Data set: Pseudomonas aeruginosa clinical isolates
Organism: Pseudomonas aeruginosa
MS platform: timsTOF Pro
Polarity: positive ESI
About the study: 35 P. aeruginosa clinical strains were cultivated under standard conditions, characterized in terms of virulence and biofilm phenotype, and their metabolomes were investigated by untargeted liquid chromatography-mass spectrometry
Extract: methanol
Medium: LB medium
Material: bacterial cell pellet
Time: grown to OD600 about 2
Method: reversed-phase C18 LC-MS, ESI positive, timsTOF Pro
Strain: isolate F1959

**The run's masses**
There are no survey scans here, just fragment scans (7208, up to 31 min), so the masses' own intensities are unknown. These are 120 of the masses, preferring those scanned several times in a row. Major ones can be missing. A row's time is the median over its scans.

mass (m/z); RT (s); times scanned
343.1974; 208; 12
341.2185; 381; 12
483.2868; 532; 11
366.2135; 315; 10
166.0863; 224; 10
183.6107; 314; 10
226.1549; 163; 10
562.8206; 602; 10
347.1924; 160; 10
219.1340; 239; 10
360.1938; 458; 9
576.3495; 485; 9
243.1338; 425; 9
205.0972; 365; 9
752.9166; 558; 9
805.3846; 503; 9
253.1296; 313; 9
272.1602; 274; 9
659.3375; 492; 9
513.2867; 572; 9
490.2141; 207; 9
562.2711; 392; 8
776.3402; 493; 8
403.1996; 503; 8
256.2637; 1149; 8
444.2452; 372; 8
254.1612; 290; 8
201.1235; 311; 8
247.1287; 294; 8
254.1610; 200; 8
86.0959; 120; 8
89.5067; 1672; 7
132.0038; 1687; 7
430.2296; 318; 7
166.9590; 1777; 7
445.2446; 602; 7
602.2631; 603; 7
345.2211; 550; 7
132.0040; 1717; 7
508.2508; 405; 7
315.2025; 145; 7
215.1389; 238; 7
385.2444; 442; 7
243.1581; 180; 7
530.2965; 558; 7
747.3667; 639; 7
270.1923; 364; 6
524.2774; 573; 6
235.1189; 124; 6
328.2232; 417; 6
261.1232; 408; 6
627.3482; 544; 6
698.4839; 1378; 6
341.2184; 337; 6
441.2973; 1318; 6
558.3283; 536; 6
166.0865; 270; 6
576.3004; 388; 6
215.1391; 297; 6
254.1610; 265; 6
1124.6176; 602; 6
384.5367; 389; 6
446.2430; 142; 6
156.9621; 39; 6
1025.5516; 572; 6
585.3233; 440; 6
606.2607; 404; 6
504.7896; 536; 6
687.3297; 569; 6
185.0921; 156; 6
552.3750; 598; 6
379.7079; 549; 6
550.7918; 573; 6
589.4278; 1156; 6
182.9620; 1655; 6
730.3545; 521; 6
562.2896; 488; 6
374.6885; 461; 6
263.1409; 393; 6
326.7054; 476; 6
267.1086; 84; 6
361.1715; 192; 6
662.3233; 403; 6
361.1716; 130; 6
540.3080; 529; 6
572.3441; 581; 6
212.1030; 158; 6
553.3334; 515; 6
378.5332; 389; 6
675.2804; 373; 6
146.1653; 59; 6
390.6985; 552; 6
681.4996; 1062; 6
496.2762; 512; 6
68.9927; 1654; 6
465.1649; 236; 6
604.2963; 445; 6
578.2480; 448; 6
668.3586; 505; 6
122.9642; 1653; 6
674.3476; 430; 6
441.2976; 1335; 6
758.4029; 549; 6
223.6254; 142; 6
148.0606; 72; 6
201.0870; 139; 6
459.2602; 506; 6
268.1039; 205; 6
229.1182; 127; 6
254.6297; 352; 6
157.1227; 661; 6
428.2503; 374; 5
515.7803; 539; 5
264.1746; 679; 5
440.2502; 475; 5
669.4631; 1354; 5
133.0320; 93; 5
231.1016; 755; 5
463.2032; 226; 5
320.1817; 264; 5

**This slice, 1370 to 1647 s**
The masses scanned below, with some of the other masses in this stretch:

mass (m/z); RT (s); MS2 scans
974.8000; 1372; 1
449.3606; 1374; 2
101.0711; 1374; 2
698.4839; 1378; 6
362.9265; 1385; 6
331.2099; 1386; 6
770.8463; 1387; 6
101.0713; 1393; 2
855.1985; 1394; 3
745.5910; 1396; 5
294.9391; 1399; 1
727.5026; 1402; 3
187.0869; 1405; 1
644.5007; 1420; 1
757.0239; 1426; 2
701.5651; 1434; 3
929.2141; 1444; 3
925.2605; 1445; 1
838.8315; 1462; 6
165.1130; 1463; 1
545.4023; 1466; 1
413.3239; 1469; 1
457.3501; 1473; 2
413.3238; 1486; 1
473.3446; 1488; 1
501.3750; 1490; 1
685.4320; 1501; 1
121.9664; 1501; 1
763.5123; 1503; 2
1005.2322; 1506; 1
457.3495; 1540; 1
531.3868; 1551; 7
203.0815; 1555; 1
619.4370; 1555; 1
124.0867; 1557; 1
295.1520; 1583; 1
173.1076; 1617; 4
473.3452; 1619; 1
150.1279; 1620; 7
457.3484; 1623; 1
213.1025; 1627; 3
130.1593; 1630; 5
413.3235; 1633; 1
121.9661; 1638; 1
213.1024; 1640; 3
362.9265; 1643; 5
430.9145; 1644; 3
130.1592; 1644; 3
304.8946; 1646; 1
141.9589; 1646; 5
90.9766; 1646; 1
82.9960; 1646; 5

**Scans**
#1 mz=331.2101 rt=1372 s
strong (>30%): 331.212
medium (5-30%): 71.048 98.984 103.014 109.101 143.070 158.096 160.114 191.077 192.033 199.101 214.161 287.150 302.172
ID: By mass alone: 109.101 C8H13+.

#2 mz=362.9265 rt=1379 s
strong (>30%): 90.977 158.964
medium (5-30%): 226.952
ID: Likely salt cluster ion. Estimated probability 0.94.

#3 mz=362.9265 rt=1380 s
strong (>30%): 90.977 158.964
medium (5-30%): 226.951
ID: Likely salt cluster ion. Estimated probability 0.94.

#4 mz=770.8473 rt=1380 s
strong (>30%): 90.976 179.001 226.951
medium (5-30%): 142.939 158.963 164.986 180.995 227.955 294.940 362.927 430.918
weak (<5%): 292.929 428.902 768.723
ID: Likely salt cluster ion. Estimated probability 0.56.

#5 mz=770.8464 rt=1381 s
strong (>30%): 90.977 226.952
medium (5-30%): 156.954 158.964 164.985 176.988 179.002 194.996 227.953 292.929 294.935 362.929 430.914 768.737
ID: Likely salt cluster ion. Estimated probability 0.56.

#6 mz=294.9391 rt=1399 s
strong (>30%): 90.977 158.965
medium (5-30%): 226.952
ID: Likely salt cluster ion. Estimated probability 0.80.

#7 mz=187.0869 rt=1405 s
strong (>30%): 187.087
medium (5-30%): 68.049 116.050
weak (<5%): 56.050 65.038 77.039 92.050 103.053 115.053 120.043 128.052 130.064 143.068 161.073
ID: C11H11N2O+; most likely C11H10N2O as [M+H]+. No structure assigned. Estimated probability 0.95.
Possible structures for C11H10N2O [M+H]+ (probability):
  Deoxyvasicinone, O=c1c2ccccc2nc2n1CCC2, p=0.43
  something else, p=0.57
Peaks:
  187.087: C11H11N2O+ precursor
  116.050: C8H6N+ (C3H5NO lost)
  103.053: C8H7+ (C3H4N2O lost)
  92.050: C6H6N+ (C5H5NO lost)
  77.039: C6H5+
  68.049: C4H6N+
  65.038: C5H5+
  56.050: C3H6N+

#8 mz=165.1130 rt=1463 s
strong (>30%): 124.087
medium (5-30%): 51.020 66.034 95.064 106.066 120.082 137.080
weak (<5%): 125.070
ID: Best ion formula, uncertain: C8H13N4+. Another ion of the same compound would help confirm this. Estimated probability 0.60.
Peaks:
  124.087: C6H10N3+ (C2H3N lost)
  106.066: C7H8N+ (CH5N3 lost)
  66.034: C4H4N+ (C4H9N3 lost)

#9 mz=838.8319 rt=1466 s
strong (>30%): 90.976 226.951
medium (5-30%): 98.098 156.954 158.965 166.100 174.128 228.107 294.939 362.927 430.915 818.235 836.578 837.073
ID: By mass alone: 174.128 C12H16N+.

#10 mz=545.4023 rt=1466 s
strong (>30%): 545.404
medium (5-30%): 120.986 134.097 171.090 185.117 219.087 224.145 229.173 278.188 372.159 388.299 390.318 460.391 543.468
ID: By mass alone: 134.097 C9H12N+.

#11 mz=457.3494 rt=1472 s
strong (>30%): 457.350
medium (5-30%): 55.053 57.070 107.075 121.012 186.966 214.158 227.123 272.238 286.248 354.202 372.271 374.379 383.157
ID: By mass alone: 57.070 C4H9+.

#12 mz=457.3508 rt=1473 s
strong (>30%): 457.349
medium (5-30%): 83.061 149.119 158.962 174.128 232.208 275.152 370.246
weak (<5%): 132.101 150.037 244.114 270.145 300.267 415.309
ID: By mass alone: 174.128 C12H16N+, 83.061 C4H7N2+.

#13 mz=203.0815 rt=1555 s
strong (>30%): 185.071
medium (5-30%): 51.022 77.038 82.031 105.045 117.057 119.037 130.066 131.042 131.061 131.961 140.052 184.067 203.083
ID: [M+H]+ of C11H10N2O2. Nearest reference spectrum Vasicinone, O=c1c2ccccc2nc2n1CCC2O; the fit is partial, so an isomer is as likely.
Peaks:
  203.083: C11H11N2O2+ precursor
  185.071: C11H9N2O+ (H2O lost)
  130.066: C9H8N+ (C2H3NO2 lost)
  117.057: C8H7N+•
  77.038: C6H5+
  51.022: C4H3+

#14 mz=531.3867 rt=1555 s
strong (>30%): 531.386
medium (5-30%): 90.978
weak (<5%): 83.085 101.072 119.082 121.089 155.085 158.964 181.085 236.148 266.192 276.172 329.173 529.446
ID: By mass alone: 155.085 C12H11+, 83.085 C6H11+.

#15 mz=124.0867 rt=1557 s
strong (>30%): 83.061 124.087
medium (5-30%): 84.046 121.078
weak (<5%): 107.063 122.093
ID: Composition C6H10N3+; not identified further. Estimated probability 1.00.
Peaks:
  124.087: C6H10N3+ precursor
  83.061: C4H7N2+ (C2H3N lost)

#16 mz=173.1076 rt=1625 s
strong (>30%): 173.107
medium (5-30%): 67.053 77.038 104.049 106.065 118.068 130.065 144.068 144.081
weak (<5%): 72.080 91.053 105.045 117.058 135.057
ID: Composition C11H13N2+; not identified further. Estimated probability 0.98.
Peaks:
  173.107: C11H13N2+ precursor
  144.081: C10H10N+ (CH3N lost)
  144.068: C9H8N2+•
  130.065: C9H8N+ (C2H5N lost)
  117.058: C8H7N+•
  106.065: C7H8N+ (C4H5N lost)
  105.045: C6H5N2+ (C5H8 lost)
  77.038: C6H5+ (C5H8N2 lost)
  67.053: C5H7+

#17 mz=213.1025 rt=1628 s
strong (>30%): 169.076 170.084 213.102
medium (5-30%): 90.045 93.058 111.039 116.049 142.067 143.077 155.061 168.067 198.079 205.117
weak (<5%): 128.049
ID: Tentative: Harmine (C13H12N2O, [M+H]+), COc1ccc2c(c1)[nH]c1c(C)nccc12, or a close isomer.
Peaks:
  213.102: C13H13N2O+ precursor
  198.079: C12H10N2O+•
  170.084: C11H10N2+•
  169.076: C11H9N2+ (C2H4O lost)
  155.061: C10H7N2+ (C3H6O lost)
  128.049: C9H6N+ (C4H7NO lost)

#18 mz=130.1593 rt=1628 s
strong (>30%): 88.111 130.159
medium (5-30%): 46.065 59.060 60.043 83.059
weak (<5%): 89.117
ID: Composition C8H20N+; not identified further. Estimated probability 0.99. Class: Organonitrogen compounds.
Peaks:
  130.159: C8H20N+ precursor
  88.111: C5H14N+ (C3H6 lost)
  46.065: C2H8N+ (C6H12 lost)

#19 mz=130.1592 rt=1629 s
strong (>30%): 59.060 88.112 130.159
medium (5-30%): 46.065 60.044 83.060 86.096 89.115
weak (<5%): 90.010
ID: Composition C8H20N+; not identified further. Estimated probability 0.99. Class: Organonitrogen compounds.
Peaks:
  130.159: C8H20N+ precursor
  88.112: C5H14N+ (C3H6 lost)
  86.096: C5H12N+ (C3H8 lost)
  46.065: C2H8N+ (C6H12 lost)

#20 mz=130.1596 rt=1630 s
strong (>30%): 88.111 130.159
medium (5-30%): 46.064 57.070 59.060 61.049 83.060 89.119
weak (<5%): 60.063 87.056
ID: Composition C8H20N+; not identified further. Estimated probability 0.99. Class: Organonitrogen compounds.
Peaks:
  130.159: C8H20N+ precursor
  88.111: C5H14N+ (C3H6 lost)
  57.070: C4H9+ (C4H11N lost)
  46.064: C2H8N+ (C6H12 lost)

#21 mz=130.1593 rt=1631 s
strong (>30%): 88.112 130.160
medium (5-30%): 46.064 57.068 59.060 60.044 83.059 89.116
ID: Composition C8H20N+; not identified further. Estimated probability 0.99. Class: Organonitrogen compounds.
Peaks:
  130.160: C8H20N+ precursor
  88.112: C5H14N+ (C3H6 lost)

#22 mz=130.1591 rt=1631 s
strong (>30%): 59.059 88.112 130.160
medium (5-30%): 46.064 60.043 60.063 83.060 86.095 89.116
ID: Composition C8H20N+; not identified further. Estimated probability 0.99.
Peaks:
  130.160: C8H20N+ precursor
  88.112: C5H14N+ (C3H6 lost)

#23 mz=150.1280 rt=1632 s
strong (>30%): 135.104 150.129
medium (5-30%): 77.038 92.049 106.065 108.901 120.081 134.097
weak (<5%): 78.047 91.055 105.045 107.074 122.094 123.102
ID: Composition C10H16N+; not identified further. Estimated probability 0.99.
Peaks:
  150.129: C10H16N+ precursor
  135.104: C9H13N+•
  134.097: C9H12N+ (CH4 lost)
  120.081: C8H10N+ (C2H6 lost)
  107.074: C7H9N+•
  106.065: C7H8N+ (C3H8 lost)
  92.049: C6H6N+ (C4H10 lost)
  91.055: C7H7+ (C3H9N lost)
  78.047: C6H6+•
  77.038: C6H5+ (C4H11N lost)

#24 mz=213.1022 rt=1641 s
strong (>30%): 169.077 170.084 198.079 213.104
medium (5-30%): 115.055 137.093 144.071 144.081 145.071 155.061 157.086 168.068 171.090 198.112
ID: Harmine, C13H12N2O, [M+H]+, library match (level 2). SMILES COc1ccc2c(c1)[nH]c1c(C)nccc12.
Peaks:
  213.104: C13H13N2O+ precursor
  198.079: C12H10N2O+•
  170.084: C11H10N2+•
  169.077: C11H9N2+ (C2H4O lost)
  155.061: C10H7N2+ (C3H6O lost)
  144.081: C10H10N+ (C3H3NO lost)
  115.055: C9H7+ (C4H6N2O lost)

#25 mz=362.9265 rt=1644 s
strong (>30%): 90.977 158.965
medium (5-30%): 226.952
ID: Likely salt cluster ion. Estimated probability 0.94.

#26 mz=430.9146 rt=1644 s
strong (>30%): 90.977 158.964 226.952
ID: Likely salt cluster ion. Estimated probability 0.84.

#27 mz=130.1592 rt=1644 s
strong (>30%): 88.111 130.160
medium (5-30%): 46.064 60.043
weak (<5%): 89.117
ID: Composition C8H20N+; not identified further. Estimated probability 1.00. Class: Organonitrogen compounds.
Peaks:
  130.160: C8H20N+ precursor
  88.111: C5H14N+ (C3H6 lost)
  46.064: C2H8N+ (C6H12 lost)

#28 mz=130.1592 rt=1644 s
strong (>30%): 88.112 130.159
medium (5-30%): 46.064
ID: Composition C8H20N+; not identified further. Estimated probability 1.00. Class: Organonitrogen compounds.
Peaks:
  130.159: C8H20N+ precursor
  88.112: C5H14N+ (C3H6 lost)

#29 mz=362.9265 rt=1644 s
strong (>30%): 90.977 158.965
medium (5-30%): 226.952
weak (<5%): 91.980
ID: Likely salt cluster ion. Estimated probability 0.94.

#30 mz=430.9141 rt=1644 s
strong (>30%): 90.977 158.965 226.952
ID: Likely salt cluster ion. Estimated probability 0.84.

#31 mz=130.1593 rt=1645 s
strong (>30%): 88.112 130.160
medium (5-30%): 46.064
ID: Composition C8H20N+; not identified further. Estimated probability 1.00. Class: Organonitrogen compounds.
Peaks:
  130.160: C8H20N+ precursor
  88.112: C5H14N+ (C3H6 lost)

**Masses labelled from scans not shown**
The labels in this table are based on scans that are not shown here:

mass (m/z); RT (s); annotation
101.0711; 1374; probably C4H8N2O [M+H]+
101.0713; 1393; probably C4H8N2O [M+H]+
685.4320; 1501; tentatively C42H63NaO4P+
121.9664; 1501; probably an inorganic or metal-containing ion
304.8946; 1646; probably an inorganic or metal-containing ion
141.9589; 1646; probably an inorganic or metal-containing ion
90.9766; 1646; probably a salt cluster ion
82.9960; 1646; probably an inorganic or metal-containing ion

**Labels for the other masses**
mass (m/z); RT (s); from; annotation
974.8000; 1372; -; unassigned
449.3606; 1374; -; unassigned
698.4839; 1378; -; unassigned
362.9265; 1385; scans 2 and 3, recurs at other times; probably a salt cluster ion (perhaps background, or a peak's tail)
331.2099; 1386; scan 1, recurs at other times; unassigned (perhaps background, or a peak's tail)
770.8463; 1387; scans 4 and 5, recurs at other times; probably a salt cluster ion (perhaps background, or a peak's tail)
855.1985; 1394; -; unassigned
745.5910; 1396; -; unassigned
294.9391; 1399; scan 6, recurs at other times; probably a salt cluster ion (perhaps background, or a peak's tail)
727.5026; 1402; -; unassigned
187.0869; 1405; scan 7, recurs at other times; probably C11H10N2O [M+H]+ (perhaps background, or a peak's tail)
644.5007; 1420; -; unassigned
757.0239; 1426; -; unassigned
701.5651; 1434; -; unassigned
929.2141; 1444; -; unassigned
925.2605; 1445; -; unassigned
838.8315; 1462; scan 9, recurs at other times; unassigned (perhaps background, or a peak's tail)
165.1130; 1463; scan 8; tentatively C8H13N4+
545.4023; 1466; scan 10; unassigned
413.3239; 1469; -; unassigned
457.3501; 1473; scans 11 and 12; unassigned
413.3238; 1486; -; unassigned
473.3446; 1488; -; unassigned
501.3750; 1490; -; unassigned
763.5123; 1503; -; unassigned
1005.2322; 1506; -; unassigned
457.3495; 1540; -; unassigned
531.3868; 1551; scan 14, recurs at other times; unassigned (perhaps background, or a peak's tail)
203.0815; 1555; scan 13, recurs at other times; tentatively Vasicinone or an isomer, C11H10N2O2 [M+H]+ (perhaps background, or a peak's tail)
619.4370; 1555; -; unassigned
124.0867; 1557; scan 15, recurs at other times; C6H10N3+ (perhaps background, or a peak's tail)
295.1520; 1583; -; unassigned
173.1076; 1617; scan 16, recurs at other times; C11H13N2+ (perhaps background, or a peak's tail)
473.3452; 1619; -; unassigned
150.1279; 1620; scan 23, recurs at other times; C10H16N+ (perhaps background, or a peak's tail)
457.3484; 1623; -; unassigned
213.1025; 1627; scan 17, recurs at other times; tentatively Harmine or an isomer, C13H12N2O [M+H]+ (perhaps background, or a peak's tail)
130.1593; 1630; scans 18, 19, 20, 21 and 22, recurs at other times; C8H20N+ (perhaps background, or a peak's tail)
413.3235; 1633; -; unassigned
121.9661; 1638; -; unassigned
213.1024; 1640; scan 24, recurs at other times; putatively Harmine, C13H12N2O [M+H]+ (perhaps background, or a peak's tail)
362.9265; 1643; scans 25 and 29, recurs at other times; probably a salt cluster ion (perhaps background, or a peak's tail)
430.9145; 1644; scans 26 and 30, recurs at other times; probably a salt cluster ion (perhaps background, or a peak's tail)
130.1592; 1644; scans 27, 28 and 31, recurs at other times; C8H20N+ (perhaps background, or a peak's tail)